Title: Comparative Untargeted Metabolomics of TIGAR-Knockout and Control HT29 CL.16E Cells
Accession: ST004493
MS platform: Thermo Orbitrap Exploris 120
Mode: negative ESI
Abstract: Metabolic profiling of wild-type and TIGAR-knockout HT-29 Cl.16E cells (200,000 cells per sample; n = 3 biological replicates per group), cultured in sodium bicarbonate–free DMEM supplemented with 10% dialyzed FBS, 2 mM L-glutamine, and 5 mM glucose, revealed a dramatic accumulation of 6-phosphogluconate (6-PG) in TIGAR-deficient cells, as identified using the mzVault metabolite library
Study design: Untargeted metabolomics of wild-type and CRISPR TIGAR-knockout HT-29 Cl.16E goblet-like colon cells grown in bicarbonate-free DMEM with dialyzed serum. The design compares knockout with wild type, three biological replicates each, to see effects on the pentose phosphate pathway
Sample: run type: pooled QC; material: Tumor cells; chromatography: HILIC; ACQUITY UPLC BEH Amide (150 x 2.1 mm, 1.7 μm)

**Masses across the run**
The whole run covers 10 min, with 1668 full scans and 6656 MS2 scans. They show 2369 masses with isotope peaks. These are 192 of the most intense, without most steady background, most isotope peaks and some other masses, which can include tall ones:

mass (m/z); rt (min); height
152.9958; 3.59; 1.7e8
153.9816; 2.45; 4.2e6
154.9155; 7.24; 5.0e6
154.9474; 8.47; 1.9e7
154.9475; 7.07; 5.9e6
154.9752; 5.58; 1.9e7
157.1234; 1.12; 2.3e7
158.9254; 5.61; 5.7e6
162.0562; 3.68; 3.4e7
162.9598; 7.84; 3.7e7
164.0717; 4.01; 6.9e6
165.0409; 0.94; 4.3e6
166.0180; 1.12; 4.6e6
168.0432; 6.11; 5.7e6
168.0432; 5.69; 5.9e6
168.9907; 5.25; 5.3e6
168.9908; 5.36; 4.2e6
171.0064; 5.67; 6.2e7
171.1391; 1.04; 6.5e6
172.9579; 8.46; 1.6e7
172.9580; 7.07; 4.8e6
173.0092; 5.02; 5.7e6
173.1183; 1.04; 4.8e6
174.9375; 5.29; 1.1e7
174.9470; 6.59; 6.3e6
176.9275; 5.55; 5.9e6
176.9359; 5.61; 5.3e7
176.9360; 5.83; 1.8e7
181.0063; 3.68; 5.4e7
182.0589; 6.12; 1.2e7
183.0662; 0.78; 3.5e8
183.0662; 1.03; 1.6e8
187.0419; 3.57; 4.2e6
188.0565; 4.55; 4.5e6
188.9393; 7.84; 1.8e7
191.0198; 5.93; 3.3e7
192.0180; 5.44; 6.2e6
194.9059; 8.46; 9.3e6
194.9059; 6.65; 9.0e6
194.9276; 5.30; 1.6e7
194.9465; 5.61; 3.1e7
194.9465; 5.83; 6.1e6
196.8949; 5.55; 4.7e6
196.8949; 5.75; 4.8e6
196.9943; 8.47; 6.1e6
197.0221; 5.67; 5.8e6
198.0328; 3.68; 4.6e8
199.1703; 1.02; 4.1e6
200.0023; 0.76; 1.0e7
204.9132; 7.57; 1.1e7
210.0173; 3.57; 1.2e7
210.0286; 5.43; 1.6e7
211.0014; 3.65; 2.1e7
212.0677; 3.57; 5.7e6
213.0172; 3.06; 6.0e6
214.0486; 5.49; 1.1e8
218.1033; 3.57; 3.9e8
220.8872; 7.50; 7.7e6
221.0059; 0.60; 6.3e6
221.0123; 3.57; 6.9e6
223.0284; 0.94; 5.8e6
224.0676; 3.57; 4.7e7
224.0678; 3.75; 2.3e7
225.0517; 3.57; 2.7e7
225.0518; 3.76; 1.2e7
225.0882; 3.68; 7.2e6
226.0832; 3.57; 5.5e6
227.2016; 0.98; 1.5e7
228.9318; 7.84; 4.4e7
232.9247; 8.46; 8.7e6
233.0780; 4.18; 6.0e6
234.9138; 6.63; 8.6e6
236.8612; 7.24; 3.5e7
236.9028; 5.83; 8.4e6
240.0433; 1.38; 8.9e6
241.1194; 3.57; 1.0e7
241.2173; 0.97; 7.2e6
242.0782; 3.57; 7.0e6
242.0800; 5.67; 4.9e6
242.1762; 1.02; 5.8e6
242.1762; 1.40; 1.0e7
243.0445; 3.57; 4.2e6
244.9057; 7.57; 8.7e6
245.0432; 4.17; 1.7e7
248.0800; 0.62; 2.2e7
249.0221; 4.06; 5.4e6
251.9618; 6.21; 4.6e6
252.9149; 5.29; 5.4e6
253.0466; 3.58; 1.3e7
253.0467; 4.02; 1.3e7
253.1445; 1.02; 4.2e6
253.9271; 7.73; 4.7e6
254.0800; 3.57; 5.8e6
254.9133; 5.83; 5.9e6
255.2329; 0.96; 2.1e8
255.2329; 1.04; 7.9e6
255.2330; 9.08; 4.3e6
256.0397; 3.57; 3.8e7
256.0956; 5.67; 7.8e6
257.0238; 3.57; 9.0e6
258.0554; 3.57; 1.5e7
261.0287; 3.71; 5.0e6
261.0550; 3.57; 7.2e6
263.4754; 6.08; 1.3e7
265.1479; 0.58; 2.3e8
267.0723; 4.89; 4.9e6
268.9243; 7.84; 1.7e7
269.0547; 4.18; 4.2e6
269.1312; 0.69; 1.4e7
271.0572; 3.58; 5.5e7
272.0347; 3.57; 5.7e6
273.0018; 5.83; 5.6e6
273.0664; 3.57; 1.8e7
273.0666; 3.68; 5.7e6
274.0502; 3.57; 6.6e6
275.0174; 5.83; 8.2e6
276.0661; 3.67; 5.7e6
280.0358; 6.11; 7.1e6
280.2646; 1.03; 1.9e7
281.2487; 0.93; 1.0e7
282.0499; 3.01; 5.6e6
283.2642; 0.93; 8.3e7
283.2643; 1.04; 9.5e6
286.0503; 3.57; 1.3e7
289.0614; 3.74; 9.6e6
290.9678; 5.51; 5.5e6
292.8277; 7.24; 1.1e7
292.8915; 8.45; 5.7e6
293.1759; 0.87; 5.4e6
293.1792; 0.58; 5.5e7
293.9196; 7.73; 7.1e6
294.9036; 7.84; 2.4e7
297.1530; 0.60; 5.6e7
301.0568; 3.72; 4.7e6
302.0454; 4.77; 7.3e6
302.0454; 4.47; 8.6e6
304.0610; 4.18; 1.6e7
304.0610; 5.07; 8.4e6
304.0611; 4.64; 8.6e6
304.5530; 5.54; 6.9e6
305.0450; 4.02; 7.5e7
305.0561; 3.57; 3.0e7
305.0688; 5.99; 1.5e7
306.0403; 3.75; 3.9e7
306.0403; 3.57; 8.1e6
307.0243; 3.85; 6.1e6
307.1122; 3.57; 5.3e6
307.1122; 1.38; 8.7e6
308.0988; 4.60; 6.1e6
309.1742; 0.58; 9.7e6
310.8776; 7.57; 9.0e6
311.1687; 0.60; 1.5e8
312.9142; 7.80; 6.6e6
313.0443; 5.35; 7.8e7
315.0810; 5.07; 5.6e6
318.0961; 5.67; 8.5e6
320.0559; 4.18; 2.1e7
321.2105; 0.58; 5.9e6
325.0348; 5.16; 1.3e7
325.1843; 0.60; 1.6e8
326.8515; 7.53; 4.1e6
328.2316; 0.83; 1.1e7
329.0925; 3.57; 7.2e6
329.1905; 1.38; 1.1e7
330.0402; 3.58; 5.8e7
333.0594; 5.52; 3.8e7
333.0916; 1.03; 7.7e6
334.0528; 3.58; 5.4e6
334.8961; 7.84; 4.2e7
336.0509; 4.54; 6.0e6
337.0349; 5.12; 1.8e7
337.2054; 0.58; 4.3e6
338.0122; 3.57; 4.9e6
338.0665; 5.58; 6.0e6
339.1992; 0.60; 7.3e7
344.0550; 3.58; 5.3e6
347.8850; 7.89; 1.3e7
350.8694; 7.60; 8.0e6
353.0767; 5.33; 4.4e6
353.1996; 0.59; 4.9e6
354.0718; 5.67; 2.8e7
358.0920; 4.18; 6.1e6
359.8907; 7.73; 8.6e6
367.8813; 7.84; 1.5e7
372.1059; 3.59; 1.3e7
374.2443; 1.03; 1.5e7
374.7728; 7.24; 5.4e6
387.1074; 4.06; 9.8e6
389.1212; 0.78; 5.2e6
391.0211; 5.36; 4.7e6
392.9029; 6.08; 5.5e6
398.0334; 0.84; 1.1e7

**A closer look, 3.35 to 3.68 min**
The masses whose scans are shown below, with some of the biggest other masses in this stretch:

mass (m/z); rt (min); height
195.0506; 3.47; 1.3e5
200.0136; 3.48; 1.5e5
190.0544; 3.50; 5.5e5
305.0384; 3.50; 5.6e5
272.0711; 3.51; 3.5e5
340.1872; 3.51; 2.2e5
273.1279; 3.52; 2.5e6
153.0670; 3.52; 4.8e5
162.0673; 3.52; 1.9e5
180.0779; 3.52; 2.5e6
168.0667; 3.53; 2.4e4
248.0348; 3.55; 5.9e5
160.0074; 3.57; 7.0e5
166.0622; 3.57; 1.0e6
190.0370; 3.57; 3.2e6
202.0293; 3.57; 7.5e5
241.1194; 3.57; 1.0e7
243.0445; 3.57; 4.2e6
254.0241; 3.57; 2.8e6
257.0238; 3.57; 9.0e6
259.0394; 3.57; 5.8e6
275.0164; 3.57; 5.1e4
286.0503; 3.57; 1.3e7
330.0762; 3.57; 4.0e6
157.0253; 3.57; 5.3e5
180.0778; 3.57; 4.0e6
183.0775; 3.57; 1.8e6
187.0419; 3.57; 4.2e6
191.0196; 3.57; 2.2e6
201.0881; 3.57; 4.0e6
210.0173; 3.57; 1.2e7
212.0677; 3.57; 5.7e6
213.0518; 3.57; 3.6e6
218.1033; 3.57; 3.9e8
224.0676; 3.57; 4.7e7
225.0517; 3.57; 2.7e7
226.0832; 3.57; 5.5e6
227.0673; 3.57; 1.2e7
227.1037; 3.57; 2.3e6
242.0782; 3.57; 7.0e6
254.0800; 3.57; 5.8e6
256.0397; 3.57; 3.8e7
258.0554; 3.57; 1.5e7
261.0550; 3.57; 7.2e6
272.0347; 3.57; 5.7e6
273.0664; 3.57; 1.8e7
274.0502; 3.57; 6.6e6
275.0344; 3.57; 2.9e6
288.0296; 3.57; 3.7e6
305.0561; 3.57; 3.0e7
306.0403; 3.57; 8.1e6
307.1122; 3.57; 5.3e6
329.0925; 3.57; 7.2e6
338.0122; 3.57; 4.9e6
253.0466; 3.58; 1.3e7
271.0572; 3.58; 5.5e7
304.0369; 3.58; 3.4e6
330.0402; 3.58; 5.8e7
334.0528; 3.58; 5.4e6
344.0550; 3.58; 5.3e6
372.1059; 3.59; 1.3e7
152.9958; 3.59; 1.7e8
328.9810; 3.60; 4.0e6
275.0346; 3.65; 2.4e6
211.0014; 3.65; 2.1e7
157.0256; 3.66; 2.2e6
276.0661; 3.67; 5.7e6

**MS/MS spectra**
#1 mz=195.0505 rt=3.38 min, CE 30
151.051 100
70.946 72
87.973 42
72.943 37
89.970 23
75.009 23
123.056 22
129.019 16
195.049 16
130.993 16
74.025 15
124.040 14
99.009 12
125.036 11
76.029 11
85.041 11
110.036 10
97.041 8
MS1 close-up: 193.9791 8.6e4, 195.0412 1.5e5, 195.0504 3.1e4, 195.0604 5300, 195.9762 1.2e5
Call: Small ions: 129.019 C5H5O4-, 125.036 C5H5N2O2-, 123.056 C6H7N2O-, 110.036 C4H4N3O-, 97.041 C4H5N2O-, 85.041 C3H5N2O-, 75.009 C2H3O3-, 74.025 C2H4NO2-. No formula scored well. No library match. The spectrum may be mixed.

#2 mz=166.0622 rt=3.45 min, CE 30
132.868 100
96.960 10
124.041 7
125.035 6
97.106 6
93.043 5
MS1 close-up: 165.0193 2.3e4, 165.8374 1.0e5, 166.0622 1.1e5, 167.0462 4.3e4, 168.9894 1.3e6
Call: The ion is C7H8N3O2-. A better scan would help confirm this. Much of the strong signal is not assigned to this ion. The spectrum may be mixed.

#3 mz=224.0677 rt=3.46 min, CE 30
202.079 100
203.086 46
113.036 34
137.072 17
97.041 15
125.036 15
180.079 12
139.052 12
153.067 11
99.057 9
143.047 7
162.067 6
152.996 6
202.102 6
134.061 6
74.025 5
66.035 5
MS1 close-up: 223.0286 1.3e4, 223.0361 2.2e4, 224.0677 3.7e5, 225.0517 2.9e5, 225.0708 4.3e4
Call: C9H10N3O4-; most likely C9H11N3O4 as [M-H]-. No structure assigned. Much of the strong signal is not assigned to this ion.

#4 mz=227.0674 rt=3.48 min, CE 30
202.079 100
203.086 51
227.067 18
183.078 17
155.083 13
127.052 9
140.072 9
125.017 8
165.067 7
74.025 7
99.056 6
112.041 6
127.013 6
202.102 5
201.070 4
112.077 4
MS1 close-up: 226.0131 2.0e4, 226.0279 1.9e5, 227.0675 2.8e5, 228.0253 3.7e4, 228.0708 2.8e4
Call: The ion is C9H11N2O5-. A better scan would help confirm this. Much of the strong signal is not assigned to this ion.

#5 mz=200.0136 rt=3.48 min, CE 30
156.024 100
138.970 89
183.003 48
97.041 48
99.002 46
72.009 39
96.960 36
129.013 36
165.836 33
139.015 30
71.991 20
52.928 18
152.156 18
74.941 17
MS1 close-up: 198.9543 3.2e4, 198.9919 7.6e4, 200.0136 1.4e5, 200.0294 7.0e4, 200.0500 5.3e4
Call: Mass differences fit CO2 to 156.024. Small ions: 139.015 C5H3N2O3-, 97.041 C4H5N2O-, 72.009 C2H2NO2-. No formula scored well. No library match. The spectrum may be mixed.

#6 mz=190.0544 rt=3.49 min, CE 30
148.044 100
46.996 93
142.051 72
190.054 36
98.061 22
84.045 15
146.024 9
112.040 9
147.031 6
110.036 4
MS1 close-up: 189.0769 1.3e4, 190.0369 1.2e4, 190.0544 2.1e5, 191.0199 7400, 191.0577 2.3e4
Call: Neutral formula C7H13NO3S ([M-H]-); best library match N-acetyl-dl-methionine, SMILES CSCCC(N=C(C)O)C(=O)O. Belongs to Carboxylic acids and derivatives.
Fragment ions: 190.054 C7H12NO3S- precursor; 148.044 C5H10NO2S- loss of C2H2O; 142.051 C6H8NO3- loss of CH4S; 112.040 C5H6NO2- loss of C2H6OS; 98.061 C5H8NO- loss of C2H4O2S; 84.045 C4H6NO- loss of C3H6O2S; 46.996 CH3S- loss of C6H9NO3

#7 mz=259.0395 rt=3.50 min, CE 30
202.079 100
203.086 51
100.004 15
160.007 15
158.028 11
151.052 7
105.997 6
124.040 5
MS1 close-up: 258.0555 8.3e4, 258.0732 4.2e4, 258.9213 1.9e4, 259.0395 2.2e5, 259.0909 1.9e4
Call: Small ions: 124.040 C6H6NO2-, 100.004 C3H2NO3-. No formula scored well. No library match.

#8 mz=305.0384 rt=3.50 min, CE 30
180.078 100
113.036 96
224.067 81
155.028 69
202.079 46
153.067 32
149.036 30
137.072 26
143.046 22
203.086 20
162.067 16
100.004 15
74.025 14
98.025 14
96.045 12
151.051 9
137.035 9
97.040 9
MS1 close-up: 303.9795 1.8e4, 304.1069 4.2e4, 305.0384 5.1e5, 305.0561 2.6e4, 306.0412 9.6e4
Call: Candidate ion formulas, none certain: C9H13N4O4S2- 0.86. If C9H13N4O4S2-: assigned ions: 224.067 C9H10N3O4-, 180.078 C8H10N3O2-, 162.067 C8H8N3O-, 155.028 C6H7N2OS-, 153.067 C7H9N2O2-, 151.051 C7H7N2O2-, 149.036 C7H5N2O2-, 143.046 C5H7N2O3-, 137.072 C7H9N2O-, 137.035 C6H5N2O2-, 113.036 C4H5N2O2-, 100.004 C3H2NO3-, 98.025 C4H4NO2-, 97.040 C4H5N2O-, 96.045 C5H6NO-, 74.025 C2H4NO2-. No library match.

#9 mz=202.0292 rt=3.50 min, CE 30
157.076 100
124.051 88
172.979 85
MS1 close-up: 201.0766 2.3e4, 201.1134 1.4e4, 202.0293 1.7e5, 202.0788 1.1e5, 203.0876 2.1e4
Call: Best ion formula, uncertain: C6H8N3O3S-. This ion alone may not settle the call.

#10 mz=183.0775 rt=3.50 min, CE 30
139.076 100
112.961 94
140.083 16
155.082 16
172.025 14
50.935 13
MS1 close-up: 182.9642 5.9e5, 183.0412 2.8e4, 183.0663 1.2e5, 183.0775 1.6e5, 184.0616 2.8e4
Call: Small ions: 155.082 C7H11N2O2-, 139.076 C8H11O2-. No formula scored well. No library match. The spectrum may be mixed.

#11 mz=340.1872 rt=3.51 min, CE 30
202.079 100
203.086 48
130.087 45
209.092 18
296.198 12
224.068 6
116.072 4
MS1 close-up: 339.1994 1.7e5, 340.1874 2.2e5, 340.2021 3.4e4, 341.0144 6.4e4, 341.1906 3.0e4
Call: Mass differences fit CO2 to 296.198. Small ions: 130.087 C6H12NO2-. Candidate ion formulas, none certain: C16H26N3O5- 0.08. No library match.

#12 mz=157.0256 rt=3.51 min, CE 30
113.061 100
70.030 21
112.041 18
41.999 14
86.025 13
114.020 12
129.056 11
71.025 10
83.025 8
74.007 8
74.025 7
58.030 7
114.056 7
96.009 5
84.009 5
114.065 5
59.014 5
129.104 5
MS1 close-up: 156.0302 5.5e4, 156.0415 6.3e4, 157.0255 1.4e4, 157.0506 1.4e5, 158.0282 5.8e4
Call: Small ions: 114.020 C4H4NO3-, 96.009 C4H2NO2-, 86.025 C3H4NO2-, 83.025 C3H3N2O-, 74.025 C2H4NO2-, 71.025 C2H3N2O-, 70.030 C3H4NO-, 58.030 C2H4NO-. No formula scored well. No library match. The spectrum may be mixed.

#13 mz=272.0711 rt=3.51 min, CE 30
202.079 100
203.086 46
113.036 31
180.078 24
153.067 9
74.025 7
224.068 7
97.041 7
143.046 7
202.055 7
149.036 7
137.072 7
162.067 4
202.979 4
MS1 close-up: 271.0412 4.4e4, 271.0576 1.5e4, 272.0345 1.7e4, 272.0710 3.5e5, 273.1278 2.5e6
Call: Small ions: 143.046 C5H7N2O3-, 137.072 C7H9N2O-, 113.036 C4H5N2O2-, 97.041 C4H5N2O-, 74.025 C2H4NO2-. No formula scored well. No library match.

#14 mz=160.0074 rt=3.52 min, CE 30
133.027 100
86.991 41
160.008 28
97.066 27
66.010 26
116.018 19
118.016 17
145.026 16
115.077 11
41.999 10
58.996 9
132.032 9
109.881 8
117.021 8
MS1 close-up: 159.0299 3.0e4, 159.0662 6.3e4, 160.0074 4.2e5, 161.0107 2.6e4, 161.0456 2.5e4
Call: Mass differences fit CO2 to 116.018. No formula scored well. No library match.

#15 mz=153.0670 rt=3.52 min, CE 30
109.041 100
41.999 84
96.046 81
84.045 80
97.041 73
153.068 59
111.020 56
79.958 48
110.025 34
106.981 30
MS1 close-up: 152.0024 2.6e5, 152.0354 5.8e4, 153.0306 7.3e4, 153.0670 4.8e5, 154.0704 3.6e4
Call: The ion is C7H9N2O2-. Confidence 1.00.
Fragment ions: 153.068 C7H9N2O2- precursor; 111.020 C4H3N2O2- loss of C3H6; 110.025 C5H4NO2- loss of C2H5N; 109.041 C5H5N2O- loss of C2H4O; 97.041 C4H5N2O- loss of C3H4O; 96.046 C5H6NO- loss of C2H3NO; 84.045 C4H6NO- loss of C3H3NO; 41.999 CNO- loss of C6H9NO

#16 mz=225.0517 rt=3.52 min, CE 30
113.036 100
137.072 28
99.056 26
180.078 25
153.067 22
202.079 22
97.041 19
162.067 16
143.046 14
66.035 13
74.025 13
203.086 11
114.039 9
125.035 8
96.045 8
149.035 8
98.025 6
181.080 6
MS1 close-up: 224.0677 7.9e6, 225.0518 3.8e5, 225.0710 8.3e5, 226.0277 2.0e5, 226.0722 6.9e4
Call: Best ion formula, uncertain: C9H9N2O5-. Confidence 0.61. Class: Carboxylic acids and derivatives. The spectrum may be mixed.
Fragment ions: 153.067 C7H9N2O2- loss of C2O3; 149.035 C7H5N2O2- loss of C2H4O3; 143.046 C5H7N2O3- loss of C4H2O2; 137.072 C7H9N2O- loss of C2O4; 125.035 C5H5N2O2- loss of C4H4O3; 113.036 C4H5N2O2- loss of C5H4O3; 98.025 C4H4NO2- loss of C5H5NO3; 97.041 C4H5N2O- loss of C5H4O4; 96.045 C5H6NO- loss of C4H3NO4; 74.025 C2H4NO2- loss of C7H5NO3; 66.035 C4H4N- loss of C5H5NO5

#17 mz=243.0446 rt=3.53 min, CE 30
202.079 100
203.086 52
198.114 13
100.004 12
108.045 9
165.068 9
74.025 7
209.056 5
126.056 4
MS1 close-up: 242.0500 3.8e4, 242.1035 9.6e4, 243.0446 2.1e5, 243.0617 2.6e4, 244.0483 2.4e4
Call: Best ion formula, uncertain: C9H9N2O6-. The selected precursor is its M+2 isotope peak.

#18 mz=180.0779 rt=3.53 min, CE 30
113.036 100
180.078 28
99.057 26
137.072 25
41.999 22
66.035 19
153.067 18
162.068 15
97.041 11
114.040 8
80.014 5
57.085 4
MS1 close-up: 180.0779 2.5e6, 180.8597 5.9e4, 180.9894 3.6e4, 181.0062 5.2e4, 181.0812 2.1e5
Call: The ion is C8H10N3O2-. Confidence 0.99.
Fragment ions: 180.078 C8H10N3O2- precursor; 162.068 C8H8N3O- loss of H2O; 153.067 C7H9N2O2- loss of HCN; 137.072 C7H9N2O- loss of HNCO; 113.036 C4H5N2O2- loss of C4H5N; 99.057 C4H7N2O- loss of C4H3NO; 97.041 C4H5N2O- loss of C4H5NO; 80.014 C4H2NO- loss of C4H8N2O; 66.035 C4H4N- loss of C4H6N2O2; 41.999 CNO- loss of C7H10N2O

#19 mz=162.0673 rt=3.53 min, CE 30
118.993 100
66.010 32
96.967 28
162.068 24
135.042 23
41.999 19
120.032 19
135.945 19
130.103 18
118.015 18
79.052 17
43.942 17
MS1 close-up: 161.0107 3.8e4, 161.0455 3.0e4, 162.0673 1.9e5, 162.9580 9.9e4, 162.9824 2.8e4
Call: Comes out with scan 18, which has this ion among its fragments, so it may be a piece broken off in the ion source. Going by this scan only: The ion is C8H8N3O-. This ion alone may not settle the call. Much of the strong signal is not assigned to this ion.

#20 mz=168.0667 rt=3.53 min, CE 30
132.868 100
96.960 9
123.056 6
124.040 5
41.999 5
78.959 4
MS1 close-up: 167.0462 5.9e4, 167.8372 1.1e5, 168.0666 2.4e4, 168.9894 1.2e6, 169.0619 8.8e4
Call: Best ion formula, uncertain: C8H10NO3-. A better scan would help confirm this. Much of the strong signal is not assigned to this ion. The spectrum may be mixed.

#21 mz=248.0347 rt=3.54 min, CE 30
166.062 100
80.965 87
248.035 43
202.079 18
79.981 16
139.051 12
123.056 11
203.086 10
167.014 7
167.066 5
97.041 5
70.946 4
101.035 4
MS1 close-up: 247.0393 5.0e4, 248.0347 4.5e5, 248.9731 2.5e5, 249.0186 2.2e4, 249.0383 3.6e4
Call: Best ion formula, uncertain: C7H10N3O5S-. Confidence 0.86.
Fragment ions: 248.035 C7H10N3O5S- precursor; 167.014 C3H7N2O4S- loss of C4H3NO; 166.062 C7H8N3O2- loss of H2O3S; 139.051 C6H7N2O2- loss of CH3NO3S; 123.056 C6H7N2O- loss of CH3NO4S; 101.035 C3H5N2O2- loss of C4H5NO3S; 97.041 C4H5N2O- loss of C3H5NO4S; 80.965 HO3S- loss of C7H9N3O2

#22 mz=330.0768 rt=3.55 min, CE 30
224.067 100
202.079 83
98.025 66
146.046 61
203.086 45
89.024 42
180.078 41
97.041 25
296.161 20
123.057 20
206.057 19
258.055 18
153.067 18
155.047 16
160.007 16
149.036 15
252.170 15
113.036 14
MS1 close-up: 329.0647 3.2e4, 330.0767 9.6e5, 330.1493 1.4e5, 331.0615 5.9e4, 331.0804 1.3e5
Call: Best ion formula, uncertain: C12H16N3O6S-. Confidence 0.58.
Fragment ions: 258.055 C9H12N3O4S- loss of C3H4O2; 224.067 C9H10N3O4- loss of C3H6O2S; 206.057 C9H8N3O3- loss of C3H8O3S; 180.078 C8H10N3O2- loss of C4H6O4S; 160.007 C5H6NO3S- loss of C7H10N2O3; 155.047 C6H7N2O3- loss of C6H9NO3S; 153.067 C7H9N2O2- loss of C5H7NO4S; 149.036 C7H5N2O2- loss of C5H11NO4S; 146.046 C5H8NO4- loss of C7H8N2O2S; 123.057 C6H7N2O-; 113.036 C4H5N2O2-; 98.025 C4H4NO2-; 97.041 C4H5N2O-; 89.024 C3H5O3-

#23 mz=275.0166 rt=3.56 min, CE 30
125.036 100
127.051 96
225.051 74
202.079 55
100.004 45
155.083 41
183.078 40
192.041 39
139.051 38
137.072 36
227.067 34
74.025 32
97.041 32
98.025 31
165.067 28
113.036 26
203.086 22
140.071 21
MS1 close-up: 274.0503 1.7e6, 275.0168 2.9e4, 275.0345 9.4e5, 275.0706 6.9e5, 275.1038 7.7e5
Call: Small ions: 139.051 C6H7N2O2-, 113.036 C4H5N2O2-, 100.004 C3H2NO3-, 98.025 C4H4NO2-, 74.025 C2H4NO2-. Commonly read as 74.025 (glycinate), though other structures fit. No formula scored well. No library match. The spectrum may be mixed.

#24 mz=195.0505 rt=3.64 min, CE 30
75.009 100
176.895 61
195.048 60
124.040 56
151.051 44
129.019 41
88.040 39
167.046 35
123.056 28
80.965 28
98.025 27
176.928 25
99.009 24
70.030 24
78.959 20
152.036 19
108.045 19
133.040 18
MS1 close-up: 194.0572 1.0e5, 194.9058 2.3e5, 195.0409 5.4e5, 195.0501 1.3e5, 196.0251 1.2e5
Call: [M-H]- of C6H12O7; a weak lead is Gluconic acid, O=C(O)C(O)C(O)C(O)C(O)CO or something close to it. The spectrum may be mixed.

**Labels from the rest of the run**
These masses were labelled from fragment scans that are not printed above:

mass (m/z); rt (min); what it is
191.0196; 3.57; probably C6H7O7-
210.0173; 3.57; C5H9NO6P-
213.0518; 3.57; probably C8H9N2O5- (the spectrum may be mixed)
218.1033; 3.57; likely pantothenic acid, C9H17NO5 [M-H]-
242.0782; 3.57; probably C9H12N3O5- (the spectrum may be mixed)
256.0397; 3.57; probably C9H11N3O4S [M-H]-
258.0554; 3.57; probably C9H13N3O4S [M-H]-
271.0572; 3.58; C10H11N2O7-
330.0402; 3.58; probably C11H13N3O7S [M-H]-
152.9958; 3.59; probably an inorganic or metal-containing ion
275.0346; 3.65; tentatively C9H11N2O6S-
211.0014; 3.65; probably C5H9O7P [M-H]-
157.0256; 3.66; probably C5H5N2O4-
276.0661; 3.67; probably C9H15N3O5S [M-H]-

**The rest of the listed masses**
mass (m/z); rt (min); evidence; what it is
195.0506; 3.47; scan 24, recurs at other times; tentatively Gluconic acid or an isomer, C6H12O7 [M-H]- (the spectrum may be mixed) (perhaps background, or a peak's tail)
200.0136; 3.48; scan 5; not assigned
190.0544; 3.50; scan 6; putatively N-acetyl-dl-methionine, C7H13NO3S [M-H]-
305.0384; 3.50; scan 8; not assigned
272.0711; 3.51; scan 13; not assigned
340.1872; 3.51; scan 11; not assigned
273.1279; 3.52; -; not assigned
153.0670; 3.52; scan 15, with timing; C7H9N2O2-, probably an in-source fragment of the molecule that gives 180.0779 (C8H10N3O2-)
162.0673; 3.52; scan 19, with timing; C8H8N3O-, probably an in-source fragment of the molecule that gives 180.0779 (C8H10N3O2-)
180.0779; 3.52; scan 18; C8H10N3O2-
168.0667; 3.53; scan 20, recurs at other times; tentatively C8H10NO3- (the spectrum may be mixed) (perhaps background, or a peak's tail)
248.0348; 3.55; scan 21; tentatively C7H10N3O5S-
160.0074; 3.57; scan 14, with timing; probably an in-source fragment of the molecule that gives 330.0762 (tentatively C12H16N3O6S-)
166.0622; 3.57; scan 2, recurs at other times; probably C7H8N3O2- (the spectrum may be mixed) (perhaps background, or a peak's tail)
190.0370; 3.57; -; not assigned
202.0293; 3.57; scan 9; tentatively C6H8N3O3S-
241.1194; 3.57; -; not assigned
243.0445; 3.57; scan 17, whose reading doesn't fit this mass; not assigned
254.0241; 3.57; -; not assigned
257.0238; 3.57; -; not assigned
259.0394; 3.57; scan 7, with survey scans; probably an isotope peak of 256.0397
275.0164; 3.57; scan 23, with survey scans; probably an isotope peak of 273.0188
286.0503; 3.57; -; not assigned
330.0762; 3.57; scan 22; tentatively C12H16N3O6S-
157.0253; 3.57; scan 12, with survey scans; probably an isotope peak of 155.0285
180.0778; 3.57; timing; probably an in-source fragment of the molecule that gives 330.0762 (tentatively C12H16N3O6S-)
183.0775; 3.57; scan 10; not assigned
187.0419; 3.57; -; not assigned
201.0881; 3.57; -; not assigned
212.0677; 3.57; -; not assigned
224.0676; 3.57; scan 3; probably C9H11N3O4 [M-H]- (the spectrum may be mixed)
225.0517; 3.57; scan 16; tentatively C9H9N2O5- (the spectrum may be mixed)
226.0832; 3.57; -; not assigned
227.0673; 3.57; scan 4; probably C9H11N2O5- (the spectrum may be mixed)
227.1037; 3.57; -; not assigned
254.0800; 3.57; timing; probably [M+Cl]- of the molecule that gives 218.1033 (likely pantothenic acid)
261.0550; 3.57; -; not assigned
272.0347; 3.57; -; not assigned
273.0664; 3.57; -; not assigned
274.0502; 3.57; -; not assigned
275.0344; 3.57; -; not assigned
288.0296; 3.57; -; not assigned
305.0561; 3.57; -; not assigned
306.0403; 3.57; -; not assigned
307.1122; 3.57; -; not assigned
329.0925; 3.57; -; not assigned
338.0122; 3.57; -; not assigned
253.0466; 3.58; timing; probably [M-H-H2O]- of the molecule that gives 271.0572 (C10H12N2O7)
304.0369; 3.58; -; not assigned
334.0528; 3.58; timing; probably [M+NO3]- of the molecule that gives 271.0572 (C10H12N2O7)
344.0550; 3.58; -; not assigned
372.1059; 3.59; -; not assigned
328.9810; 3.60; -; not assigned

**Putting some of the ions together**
- At 3.57 min, 2 masses probably come from one molecule, likely pantothenic acid (C9H17NO5): 218.1033 [M-H]- and 254.0800 [M+Cl]-.
- At 3.58 min, 3 masses probably come from one molecule, C10H12N2O7: 271.0572 [M-H]-, 334.0528 [M+NO3]- and 253.0466 [M-H-H2O]-.